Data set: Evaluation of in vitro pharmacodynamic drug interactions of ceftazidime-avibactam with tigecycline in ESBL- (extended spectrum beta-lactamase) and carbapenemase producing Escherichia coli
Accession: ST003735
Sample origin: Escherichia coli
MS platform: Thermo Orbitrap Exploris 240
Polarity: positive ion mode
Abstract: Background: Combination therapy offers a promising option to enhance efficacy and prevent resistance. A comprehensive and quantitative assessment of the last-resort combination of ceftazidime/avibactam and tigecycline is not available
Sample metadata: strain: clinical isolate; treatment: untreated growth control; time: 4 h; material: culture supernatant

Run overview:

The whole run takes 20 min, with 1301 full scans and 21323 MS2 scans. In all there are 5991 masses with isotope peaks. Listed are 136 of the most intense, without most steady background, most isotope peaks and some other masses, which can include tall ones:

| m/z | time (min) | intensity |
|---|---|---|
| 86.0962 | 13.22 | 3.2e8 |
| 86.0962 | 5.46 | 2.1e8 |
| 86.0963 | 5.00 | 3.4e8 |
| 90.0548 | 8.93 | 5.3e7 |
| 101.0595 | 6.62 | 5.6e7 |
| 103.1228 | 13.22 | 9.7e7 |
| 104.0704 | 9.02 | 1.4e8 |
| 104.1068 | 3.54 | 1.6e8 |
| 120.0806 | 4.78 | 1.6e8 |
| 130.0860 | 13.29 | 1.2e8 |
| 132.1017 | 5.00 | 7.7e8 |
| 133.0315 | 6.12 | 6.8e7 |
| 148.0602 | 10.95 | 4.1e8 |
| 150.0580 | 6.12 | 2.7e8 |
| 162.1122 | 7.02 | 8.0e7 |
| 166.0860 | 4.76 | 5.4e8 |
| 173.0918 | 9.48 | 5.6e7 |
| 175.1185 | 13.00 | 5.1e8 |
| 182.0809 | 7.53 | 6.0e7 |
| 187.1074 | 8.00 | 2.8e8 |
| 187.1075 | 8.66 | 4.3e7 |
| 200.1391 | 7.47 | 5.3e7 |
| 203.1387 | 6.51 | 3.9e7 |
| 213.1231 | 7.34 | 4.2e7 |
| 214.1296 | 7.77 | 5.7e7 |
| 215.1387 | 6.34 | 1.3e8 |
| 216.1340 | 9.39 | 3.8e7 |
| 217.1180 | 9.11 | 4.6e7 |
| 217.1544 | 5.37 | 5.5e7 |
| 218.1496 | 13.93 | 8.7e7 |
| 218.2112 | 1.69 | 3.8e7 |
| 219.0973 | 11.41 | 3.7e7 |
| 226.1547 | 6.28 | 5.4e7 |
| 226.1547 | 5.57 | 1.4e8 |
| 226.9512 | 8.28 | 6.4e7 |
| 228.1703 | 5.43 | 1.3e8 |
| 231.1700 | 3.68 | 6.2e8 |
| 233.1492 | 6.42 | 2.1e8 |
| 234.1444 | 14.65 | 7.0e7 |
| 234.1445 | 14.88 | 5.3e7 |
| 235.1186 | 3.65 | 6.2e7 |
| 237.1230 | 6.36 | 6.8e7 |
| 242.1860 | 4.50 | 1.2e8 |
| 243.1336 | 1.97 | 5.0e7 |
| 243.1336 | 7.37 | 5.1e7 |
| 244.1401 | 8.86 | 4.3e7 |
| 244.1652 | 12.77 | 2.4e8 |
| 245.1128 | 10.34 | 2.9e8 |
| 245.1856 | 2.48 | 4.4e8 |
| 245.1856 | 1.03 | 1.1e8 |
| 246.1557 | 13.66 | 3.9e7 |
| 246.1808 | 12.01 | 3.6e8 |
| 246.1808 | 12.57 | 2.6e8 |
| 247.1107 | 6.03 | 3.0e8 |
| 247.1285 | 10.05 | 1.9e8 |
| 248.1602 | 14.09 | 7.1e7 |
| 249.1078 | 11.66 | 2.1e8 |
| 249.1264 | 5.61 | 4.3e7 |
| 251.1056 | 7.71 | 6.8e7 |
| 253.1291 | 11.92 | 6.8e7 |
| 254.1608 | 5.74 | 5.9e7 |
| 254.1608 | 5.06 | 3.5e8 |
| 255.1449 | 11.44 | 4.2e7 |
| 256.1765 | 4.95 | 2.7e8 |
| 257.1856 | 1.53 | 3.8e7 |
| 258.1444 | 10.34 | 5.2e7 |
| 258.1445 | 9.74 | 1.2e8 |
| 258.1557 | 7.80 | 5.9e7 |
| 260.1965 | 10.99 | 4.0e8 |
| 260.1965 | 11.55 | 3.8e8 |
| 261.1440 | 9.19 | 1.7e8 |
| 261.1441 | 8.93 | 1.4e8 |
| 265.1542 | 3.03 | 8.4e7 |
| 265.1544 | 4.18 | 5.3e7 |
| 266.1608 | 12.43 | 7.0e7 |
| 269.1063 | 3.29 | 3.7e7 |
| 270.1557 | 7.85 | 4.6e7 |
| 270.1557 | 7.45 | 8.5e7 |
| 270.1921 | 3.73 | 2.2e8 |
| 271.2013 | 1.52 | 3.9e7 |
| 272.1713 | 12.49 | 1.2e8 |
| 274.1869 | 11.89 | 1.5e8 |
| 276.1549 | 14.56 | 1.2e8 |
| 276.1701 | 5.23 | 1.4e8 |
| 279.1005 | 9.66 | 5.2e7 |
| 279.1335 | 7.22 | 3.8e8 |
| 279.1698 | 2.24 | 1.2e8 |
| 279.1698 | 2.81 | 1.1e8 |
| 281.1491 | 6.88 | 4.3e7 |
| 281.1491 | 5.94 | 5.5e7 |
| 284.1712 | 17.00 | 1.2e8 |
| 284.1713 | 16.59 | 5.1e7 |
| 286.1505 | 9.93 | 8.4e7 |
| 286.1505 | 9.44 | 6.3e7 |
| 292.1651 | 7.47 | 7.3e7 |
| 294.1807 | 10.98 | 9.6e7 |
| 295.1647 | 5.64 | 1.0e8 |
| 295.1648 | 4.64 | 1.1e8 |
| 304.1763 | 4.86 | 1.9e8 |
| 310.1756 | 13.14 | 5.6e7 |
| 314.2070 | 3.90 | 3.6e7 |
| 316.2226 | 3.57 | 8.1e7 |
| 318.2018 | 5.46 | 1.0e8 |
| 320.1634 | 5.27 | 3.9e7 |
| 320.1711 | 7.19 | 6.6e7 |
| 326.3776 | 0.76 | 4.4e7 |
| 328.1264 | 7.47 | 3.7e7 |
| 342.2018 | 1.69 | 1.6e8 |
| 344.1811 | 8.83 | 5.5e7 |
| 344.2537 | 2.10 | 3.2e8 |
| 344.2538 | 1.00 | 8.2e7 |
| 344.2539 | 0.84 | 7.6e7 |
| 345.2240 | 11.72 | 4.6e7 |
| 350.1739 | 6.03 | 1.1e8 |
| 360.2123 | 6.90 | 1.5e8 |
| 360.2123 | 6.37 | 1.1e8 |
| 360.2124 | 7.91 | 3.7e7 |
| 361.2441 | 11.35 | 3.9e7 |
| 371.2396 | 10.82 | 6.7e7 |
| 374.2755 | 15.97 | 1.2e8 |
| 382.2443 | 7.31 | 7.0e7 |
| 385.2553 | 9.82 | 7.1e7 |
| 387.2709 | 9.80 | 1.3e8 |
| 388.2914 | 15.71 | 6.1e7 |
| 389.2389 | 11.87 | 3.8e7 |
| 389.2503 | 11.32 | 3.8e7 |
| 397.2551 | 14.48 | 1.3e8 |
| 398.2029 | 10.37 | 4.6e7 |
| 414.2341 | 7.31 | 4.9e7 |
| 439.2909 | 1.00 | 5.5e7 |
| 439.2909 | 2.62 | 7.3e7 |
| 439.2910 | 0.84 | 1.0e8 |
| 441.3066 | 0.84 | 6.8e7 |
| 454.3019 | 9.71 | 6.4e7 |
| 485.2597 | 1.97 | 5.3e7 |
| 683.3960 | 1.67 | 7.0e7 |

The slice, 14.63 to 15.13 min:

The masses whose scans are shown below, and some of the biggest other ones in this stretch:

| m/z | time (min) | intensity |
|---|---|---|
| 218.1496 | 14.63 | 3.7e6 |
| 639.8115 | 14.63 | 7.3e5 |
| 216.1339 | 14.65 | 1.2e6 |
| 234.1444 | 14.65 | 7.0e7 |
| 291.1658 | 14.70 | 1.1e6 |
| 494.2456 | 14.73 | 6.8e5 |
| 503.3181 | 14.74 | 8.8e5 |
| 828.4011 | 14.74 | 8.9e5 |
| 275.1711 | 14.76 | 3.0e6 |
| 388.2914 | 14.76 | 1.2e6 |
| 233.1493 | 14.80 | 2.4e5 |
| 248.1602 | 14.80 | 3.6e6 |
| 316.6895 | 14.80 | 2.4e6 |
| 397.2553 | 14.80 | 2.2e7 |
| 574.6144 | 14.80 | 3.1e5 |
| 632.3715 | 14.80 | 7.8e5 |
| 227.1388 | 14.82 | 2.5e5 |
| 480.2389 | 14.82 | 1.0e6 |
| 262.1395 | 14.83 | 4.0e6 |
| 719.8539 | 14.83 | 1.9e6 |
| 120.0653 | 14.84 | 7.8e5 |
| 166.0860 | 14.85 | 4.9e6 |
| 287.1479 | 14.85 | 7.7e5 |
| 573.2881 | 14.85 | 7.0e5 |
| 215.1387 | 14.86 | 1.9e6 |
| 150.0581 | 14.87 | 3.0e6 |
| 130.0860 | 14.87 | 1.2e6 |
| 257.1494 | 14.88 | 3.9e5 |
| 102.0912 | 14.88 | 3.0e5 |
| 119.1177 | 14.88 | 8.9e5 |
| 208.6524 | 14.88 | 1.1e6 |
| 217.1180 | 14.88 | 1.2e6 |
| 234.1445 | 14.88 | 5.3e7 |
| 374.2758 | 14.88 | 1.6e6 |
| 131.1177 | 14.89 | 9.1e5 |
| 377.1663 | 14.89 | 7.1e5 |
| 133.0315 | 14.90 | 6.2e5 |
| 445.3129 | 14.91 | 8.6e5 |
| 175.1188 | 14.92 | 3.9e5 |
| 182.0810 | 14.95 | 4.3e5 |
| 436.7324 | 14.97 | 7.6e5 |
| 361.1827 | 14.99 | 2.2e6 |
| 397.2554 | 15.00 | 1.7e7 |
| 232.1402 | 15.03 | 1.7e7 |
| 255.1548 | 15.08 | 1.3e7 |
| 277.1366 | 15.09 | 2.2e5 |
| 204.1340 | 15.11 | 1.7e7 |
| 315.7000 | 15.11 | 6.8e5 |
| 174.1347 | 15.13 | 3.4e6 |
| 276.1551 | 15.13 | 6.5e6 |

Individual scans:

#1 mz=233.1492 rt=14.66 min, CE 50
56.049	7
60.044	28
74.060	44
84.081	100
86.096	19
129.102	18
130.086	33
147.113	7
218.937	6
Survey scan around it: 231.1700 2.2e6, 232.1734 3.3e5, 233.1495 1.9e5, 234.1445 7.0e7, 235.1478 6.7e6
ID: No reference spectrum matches. No confident formula. Low-mass fragments fit 147.113 C6H15N2O2+, 130.086 C6H12NO2+, 129.102 C6H13N2O+, 86.096 C5H12N+, 84.081 C5H10N+, 74.060 C3H8NO+, 60.044 C2H6NO+, 56.049 C3H6N+. Often a marker: 86.096 (leucine or isoleucine immonium), 84.081 (lysine or pipecolate immonium); isomers are possible.

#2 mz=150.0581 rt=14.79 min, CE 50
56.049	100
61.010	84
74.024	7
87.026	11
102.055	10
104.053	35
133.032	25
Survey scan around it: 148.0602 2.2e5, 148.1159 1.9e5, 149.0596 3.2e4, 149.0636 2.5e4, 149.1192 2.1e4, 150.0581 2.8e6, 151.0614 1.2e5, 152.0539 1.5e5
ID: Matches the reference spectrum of Methionine. Formula C5H11NO2S, ion [M+H]+, structure NC(CCSC)C(=O)O. A positional isomer or stereoisomer could give the same spectrum. Class: Organic acids and derivatives / Carboxylic acids and derivatives.
Annotated peaks: 56.049 C3H6N+ (loss of C2H6O2S) | 61.010 C2H5S+ (loss of C3H7NO2) | 74.024 C2H4NO2+ (loss of C3H8S) | 87.026 C4H7S+ (loss of CH5NO2) | 102.055 C4H8NO2+ (loss of CH4S) | 104.053 C4H10NS+ (loss of CH2O2) | 133.032 C5H9O2S+ (loss of NH3)

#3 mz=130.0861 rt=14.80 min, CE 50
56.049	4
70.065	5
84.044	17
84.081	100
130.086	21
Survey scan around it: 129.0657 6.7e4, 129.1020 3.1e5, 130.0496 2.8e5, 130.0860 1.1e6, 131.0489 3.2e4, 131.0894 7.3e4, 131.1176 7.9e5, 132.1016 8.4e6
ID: C6H12NO2+; most likely C6H11NO2 as [M+H]+. No structure assigned. Likely class: Carboxylic acids and derivatives.
Annotated peaks: 70.065 C4H8N+ (loss of C2H4O2) | 84.044 C4H6NO+ (loss of C2H6O) | 84.081 C5H10N+ (loss of CH2O2) | 130.086 precursor
Possible structures for C6H11NO2 [M+H]+ (probability): Pipecolic acid, O=C(O)C1CCCCN1 0.35 | other 0.65

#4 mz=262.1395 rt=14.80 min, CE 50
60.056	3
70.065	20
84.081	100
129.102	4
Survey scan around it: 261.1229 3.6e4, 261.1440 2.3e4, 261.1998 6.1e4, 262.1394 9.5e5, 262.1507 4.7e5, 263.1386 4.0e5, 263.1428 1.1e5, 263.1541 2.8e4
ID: Composition C10H20N3O5+; not identified further. Likely class: Carboxylic acids and derivatives.
Annotated peaks: 70.065 C4H8N+ (loss of C6H12N2O5) | 84.081 C5H10N+ (loss of C5H10N2O5)

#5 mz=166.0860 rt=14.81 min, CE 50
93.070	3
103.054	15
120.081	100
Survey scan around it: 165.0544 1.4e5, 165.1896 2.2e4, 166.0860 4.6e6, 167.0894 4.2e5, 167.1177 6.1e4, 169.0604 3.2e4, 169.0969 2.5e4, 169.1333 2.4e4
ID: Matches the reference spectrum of Phenylalanine. Formula C9H11NO2, ion [M+H]+, structure NC(Cc1ccccc1)C(=O)O. (Organic acids and derivatives > Carboxylic acids and derivatives).
Annotated peaks: 93.070 C7H9+ (loss of C2H3NO2) | 103.054 C8H7+ (loss of CH5NO2) | 120.081 C8H10N+ (loss of CH2O2)

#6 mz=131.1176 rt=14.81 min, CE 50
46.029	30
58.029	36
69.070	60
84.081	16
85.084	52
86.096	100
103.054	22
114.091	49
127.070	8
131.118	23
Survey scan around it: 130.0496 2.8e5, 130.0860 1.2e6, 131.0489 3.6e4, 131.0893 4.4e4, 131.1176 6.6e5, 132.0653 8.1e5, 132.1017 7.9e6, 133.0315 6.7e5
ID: C6H15N2O+; most likely C6H14N2O as [M+H]+. No structure assigned. Likely class: Carboxylic acids and derivatives.
Annotated peaks: 46.029 CH4NO+ (loss of C5H11N) | 58.029 C2H4NO+ (loss of C4H11N) | 69.070 C5H9+ (loss of CH6N2O) | 84.081 C5H10N+ (loss of CH5NO) | 86.096 C5H12N+ (loss of CH3NO) | 114.091 C6H12NO+ (loss of NH3) | 131.118 precursor
Possible structures for C6H14N2O [M+H]+ (probability): N-(5-aminopentyl)formamide, NCCCCCNC=O 0.45 | other 0.55

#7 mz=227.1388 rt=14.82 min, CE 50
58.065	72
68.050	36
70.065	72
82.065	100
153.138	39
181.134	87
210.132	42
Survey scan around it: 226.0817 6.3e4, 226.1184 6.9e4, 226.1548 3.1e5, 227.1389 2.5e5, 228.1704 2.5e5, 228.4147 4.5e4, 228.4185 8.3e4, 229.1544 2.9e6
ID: C11H19N2O3+; most likely C11H18N2O3 as [M+H]+. No structure assigned. Likely class: Carboxylic acids and derivatives.
Annotated peaks: 58.065 C3H8N+ (loss of C8H11NO3) | 68.050 C4H6N+ (loss of C7H13NO3) | 70.065 C4H8N+ (loss of C7H11NO3) | 82.065 C5H8N+ (loss of C6H11NO3) | 153.138 C9H17N2+ (loss of C2H2O3) | 181.134 C10H17N2O+ (loss of CH2O2)

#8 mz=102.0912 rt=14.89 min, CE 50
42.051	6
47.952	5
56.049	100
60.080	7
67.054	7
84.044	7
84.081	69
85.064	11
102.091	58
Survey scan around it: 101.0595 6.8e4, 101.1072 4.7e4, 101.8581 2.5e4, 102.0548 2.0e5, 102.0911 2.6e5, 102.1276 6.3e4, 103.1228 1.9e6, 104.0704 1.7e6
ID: Composition C5H12NO+; not identified further.
Annotated peaks: 56.049 C3H6N+ (loss of C2H6O) | 60.080 C3H10N+ (loss of C2H2O) | 67.054 C5H7+ (loss of H2O + NH3) | 84.081 C5H10N+ (loss of H2O) | 85.064 C5H9O+ (loss of NH3) | 102.091 precursor

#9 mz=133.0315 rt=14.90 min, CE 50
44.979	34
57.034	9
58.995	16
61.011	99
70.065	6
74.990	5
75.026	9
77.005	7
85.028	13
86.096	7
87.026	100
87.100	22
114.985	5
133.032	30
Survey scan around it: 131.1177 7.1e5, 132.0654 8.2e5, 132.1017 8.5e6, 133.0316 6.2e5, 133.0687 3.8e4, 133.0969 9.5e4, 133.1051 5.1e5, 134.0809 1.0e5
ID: C5H9O2S+; most likely C5H8O2S as [M+H]+. No structure assigned. The spectrum may be mixed.
Annotated peaks: 44.979 CHS+ (loss of C4H8O2) | 57.034 C3H5O+ (loss of C2H4OS) | 58.995 C2H3S+ (loss of C3H6O2) | 61.011 C2H5S+ (loss of C3H4O2) | 74.990 C2H3OS+ (loss of C3H6O) | 75.026 C3H7S+ (loss of C2H2O2) | 77.005 C2H5OS+ (loss of C3H4O) | 85.028 C4H5O2+ (loss of CH4S) | 87.026 C4H7S+ (loss of CH2O2) | 133.032 precursor
Possible structures for C5H8O2S [M+H]+ (probability): 3-methylsulfanyloxolan-2-one, CSC1CCOC1=O 0.19 | other 0.81

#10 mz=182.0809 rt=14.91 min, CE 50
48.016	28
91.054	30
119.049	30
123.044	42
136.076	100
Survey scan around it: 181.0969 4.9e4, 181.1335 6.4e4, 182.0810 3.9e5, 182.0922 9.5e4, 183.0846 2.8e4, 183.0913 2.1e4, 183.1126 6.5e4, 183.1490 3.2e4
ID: [M+H]+ of C9H11NO3; a weak lead is Tyrosine, NC(Cc1ccc(O)cc1)C(=O)O or something close to it.
Annotated peaks: 91.054 C7H7+ (loss of C2H5NO3) | 119.049 C8H7O+ (loss of CH5NO2) | 123.044 C7H7O2+ (loss of C2H5NO) | 136.076 C8H10NO+ (loss of CH2O2)
Possible structures for C9H11NO3 [M+H]+ (probability): Tyrosine, NC(Cc1ccc(O)cc1)C(=O)O 0.42 | 3-Hydroxyphenylalanine, NC(Cc1cccc(O)c1)C(=O)O 0.04 | other 0.54

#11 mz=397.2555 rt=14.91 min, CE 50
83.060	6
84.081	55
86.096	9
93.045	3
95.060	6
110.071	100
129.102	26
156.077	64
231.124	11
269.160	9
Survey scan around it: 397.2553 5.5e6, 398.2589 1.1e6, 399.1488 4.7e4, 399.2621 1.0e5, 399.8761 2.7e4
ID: [M+H]+ of C18H32N6O4; a weak lead is CC(C)CC(NC(=O)C(Cc1cnc[nH]1)NC(=O)C(N)CCCCN)C(=O)O or something close to it. Likely class: Polypeptides.
Annotated peaks: 83.060 C4H7N2+ | 84.081 C5H10N+ | 86.096 C5H12N+ | 95.060 C5H7N2+ | 110.071 C5H8N3+ | 129.102 C6H13N2O+ | 156.077 C6H10N3O2+ | 269.160 C12H21N4O3+ (loss of C6H12N2O)

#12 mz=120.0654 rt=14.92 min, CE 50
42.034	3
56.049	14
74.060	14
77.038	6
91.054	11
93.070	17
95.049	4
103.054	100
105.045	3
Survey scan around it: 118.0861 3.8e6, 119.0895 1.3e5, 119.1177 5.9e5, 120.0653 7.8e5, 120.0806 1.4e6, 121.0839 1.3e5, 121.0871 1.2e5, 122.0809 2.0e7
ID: Composition C4H10NO3+; not identified further. The spectrum may be mixed.

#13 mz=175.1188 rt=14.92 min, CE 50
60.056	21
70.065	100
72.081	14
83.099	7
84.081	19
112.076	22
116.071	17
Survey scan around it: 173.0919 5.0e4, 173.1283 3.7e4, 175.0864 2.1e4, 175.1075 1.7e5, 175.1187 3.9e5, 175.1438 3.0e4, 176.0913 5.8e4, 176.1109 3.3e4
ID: Likely Arginine, NC(N)=NCCCC(N)C(=O)O (C6H14N4O2, [M+H]+). Likely class: Carboxylic acids and derivatives.
Annotated peaks: 70.065 C4H8N+ (loss of C2H7N3O2) | 72.081 C4H10N+ (loss of C2H5N3O2) | 84.081 C5H10N+ (loss of CH5N3O2) | 116.071 C5H10NO2+ from *CCCC(N)C(=O)O
Possible structures for C6H14N4O2 [M+H]+ (probability): Arginine, NC(N)=NCCCC(N)C(=O)O 0.78 | other 0.22

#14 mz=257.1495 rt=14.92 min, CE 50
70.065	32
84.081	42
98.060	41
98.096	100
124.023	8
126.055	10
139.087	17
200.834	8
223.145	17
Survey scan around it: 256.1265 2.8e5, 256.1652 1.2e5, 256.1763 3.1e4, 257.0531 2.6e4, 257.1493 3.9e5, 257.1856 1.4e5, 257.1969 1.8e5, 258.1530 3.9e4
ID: C12H21N2O4+; most likely C12H20N2O4 as [M+H]+. No structure assigned. Likely class: Carboxylic acids and derivatives.
Annotated peaks: 70.065 C4H8N+ (loss of C8H13NO4) | 84.081 C5H10N+ (loss of C7H11NO4) | 98.060 C5H8NO+ (loss of C7H13NO3) | 98.096 C6H12N+ (loss of C6H9NO4) | 126.055 C6H8NO2+ (loss of C6H13NO2) | 139.087 C7H11N2O+ (loss of C5H10O3)
Possible structures for C12H20N2O4 [M+H]+ (probability): CCC(C)C(NC(=O)CN1CCCC1=O)C(=O)O 0.10 | CC(C)CC(NC(=O)C1CCCN1C=O)C(=O)O (in silico) 0.06 | CCC(C)C(NC(=O)C1CCCN1C=O)C(=O)O (in silico) 0.05 | CC(C)CC(NC(=O)CN1CCCC1=O)C(=O)O 0.03 | other 0.76

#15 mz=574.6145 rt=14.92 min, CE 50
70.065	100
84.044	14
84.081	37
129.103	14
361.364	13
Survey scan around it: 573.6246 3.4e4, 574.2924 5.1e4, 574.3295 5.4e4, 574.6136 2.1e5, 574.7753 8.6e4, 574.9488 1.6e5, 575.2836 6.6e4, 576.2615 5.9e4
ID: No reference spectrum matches. No confident formula. Low-mass fragments fit 84.081 C5H10N+, 84.044 C4H6NO+, 70.065 C4H8N+. Often a marker: 84.081 (lysine or pipecolate immonium), 70.065 (proline immonium); isomers are possible. The spectrum may be mixed.

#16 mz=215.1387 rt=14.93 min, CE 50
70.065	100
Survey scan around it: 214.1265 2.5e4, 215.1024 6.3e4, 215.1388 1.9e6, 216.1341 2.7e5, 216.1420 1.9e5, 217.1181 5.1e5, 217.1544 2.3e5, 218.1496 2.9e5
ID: Likely H-Pro-Val-OH, CC(C)C(NC(=O)C1CCCN1)C(=O)O or a close isomer (C10H18N2O3, [M+H]+). Likely class: Carboxylic acids and derivatives.
Annotated peaks: 70.065 C4H8N+ (loss of C6H11NO3)

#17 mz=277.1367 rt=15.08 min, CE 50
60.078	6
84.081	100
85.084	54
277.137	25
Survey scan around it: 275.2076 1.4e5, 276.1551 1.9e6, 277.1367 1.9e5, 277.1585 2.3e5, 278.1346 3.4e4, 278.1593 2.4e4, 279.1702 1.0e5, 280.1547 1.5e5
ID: C9H22N2NaO6+; most likely C9H22N2O6 as [M+Na]+. No structure assigned. This ion alone may not settle the call.
Annotated peaks: 84.081 C5H10N+ | 277.137 precursor

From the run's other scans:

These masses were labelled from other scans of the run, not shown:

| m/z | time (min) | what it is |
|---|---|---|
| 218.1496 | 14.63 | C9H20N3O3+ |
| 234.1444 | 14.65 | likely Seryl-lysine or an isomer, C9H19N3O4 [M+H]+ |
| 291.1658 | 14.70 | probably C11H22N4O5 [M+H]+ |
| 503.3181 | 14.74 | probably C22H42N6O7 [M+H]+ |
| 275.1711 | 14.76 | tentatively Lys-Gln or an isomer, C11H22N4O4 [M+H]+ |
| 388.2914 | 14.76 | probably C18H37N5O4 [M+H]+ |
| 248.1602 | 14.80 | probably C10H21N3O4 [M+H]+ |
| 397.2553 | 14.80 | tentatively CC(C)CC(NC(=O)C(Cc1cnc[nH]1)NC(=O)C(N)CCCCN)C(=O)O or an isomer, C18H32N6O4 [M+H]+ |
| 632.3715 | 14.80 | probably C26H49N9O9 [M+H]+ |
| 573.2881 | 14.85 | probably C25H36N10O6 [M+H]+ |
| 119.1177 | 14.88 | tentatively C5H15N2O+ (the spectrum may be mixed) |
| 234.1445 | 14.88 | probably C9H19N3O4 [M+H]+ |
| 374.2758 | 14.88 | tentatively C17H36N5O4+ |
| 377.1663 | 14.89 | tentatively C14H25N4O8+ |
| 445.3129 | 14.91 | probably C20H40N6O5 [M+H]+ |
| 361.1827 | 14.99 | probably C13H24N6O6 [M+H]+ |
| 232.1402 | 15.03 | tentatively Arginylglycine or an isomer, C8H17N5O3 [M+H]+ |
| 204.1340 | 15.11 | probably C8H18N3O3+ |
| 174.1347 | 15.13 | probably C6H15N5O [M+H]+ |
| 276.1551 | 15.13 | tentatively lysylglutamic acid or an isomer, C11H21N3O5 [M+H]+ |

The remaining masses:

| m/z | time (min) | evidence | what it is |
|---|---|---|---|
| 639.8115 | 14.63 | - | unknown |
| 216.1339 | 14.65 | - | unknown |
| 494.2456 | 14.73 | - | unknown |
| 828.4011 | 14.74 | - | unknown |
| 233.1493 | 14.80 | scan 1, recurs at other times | unknown (perhaps background, or a peak's tail) |
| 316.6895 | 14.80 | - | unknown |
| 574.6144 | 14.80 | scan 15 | unknown |
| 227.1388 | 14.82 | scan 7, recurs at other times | probably C11H18N2O3 [M+H]+ (perhaps background, or a peak's tail) |
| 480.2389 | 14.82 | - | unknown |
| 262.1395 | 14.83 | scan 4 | C10H20N3O5+ |
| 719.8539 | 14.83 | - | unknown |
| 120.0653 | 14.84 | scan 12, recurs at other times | probably C4H10NO3+ (the spectrum may be mixed) (perhaps background, or a peak's tail) |
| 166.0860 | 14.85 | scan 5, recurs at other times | putatively Phenylalanine, C9H11NO2 [M+H]+ (perhaps background, or a peak's tail) |
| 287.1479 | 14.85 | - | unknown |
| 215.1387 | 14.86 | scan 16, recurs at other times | likely H-Pro-Val-OH or an isomer, C10H18N2O3 [M+H]+ (perhaps background, or a peak's tail) |
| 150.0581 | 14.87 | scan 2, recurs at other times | putatively Methionine, C5H11NO2S [M+H]+ (perhaps background, or a peak's tail) |
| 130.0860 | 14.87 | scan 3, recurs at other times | probably C6H11NO2 [M+H]+ (perhaps background, or a peak's tail) |
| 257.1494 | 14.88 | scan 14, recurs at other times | probably C12H20N2O4 [M+H]+ (perhaps background, or a peak's tail) |
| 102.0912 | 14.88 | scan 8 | C5H12NO+ |
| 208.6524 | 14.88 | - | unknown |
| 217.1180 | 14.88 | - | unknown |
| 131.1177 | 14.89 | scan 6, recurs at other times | probably C6H14N2O [M+H]+ (perhaps background, or a peak's tail) |
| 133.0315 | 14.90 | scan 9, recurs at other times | probably C5H8O2S [M+H]+ (the spectrum may be mixed) (perhaps background, or a peak's tail) |
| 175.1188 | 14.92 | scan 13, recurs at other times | likely Arginine, C6H14N4O2 [M+H]+ (perhaps background, or a peak's tail) |
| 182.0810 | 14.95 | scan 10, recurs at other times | tentatively Tyrosine or an isomer, C9H11NO3 [M+H]+ (perhaps background, or a peak's tail) |
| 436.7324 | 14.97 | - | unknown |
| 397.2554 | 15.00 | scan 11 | tentatively CC(C)CC(NC(=O)C(Cc1cnc[nH]1)NC(=O)C(N)CCCCN)C(=O)O or an isomer, C18H32N6O4 [M+H]+ |
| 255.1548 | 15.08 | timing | probably [M+H]+ of the molecule that gives 277.1366 (C9H22N2O6) |
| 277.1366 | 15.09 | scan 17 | probably C9H22N2O6 [M+Na]+ |
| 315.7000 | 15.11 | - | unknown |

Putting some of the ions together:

- At 15.09 min, 2 masses probably come from one molecule, C9H22N2O6: 277.1366 [M+Na]+ and 255.1548 [M+H]+.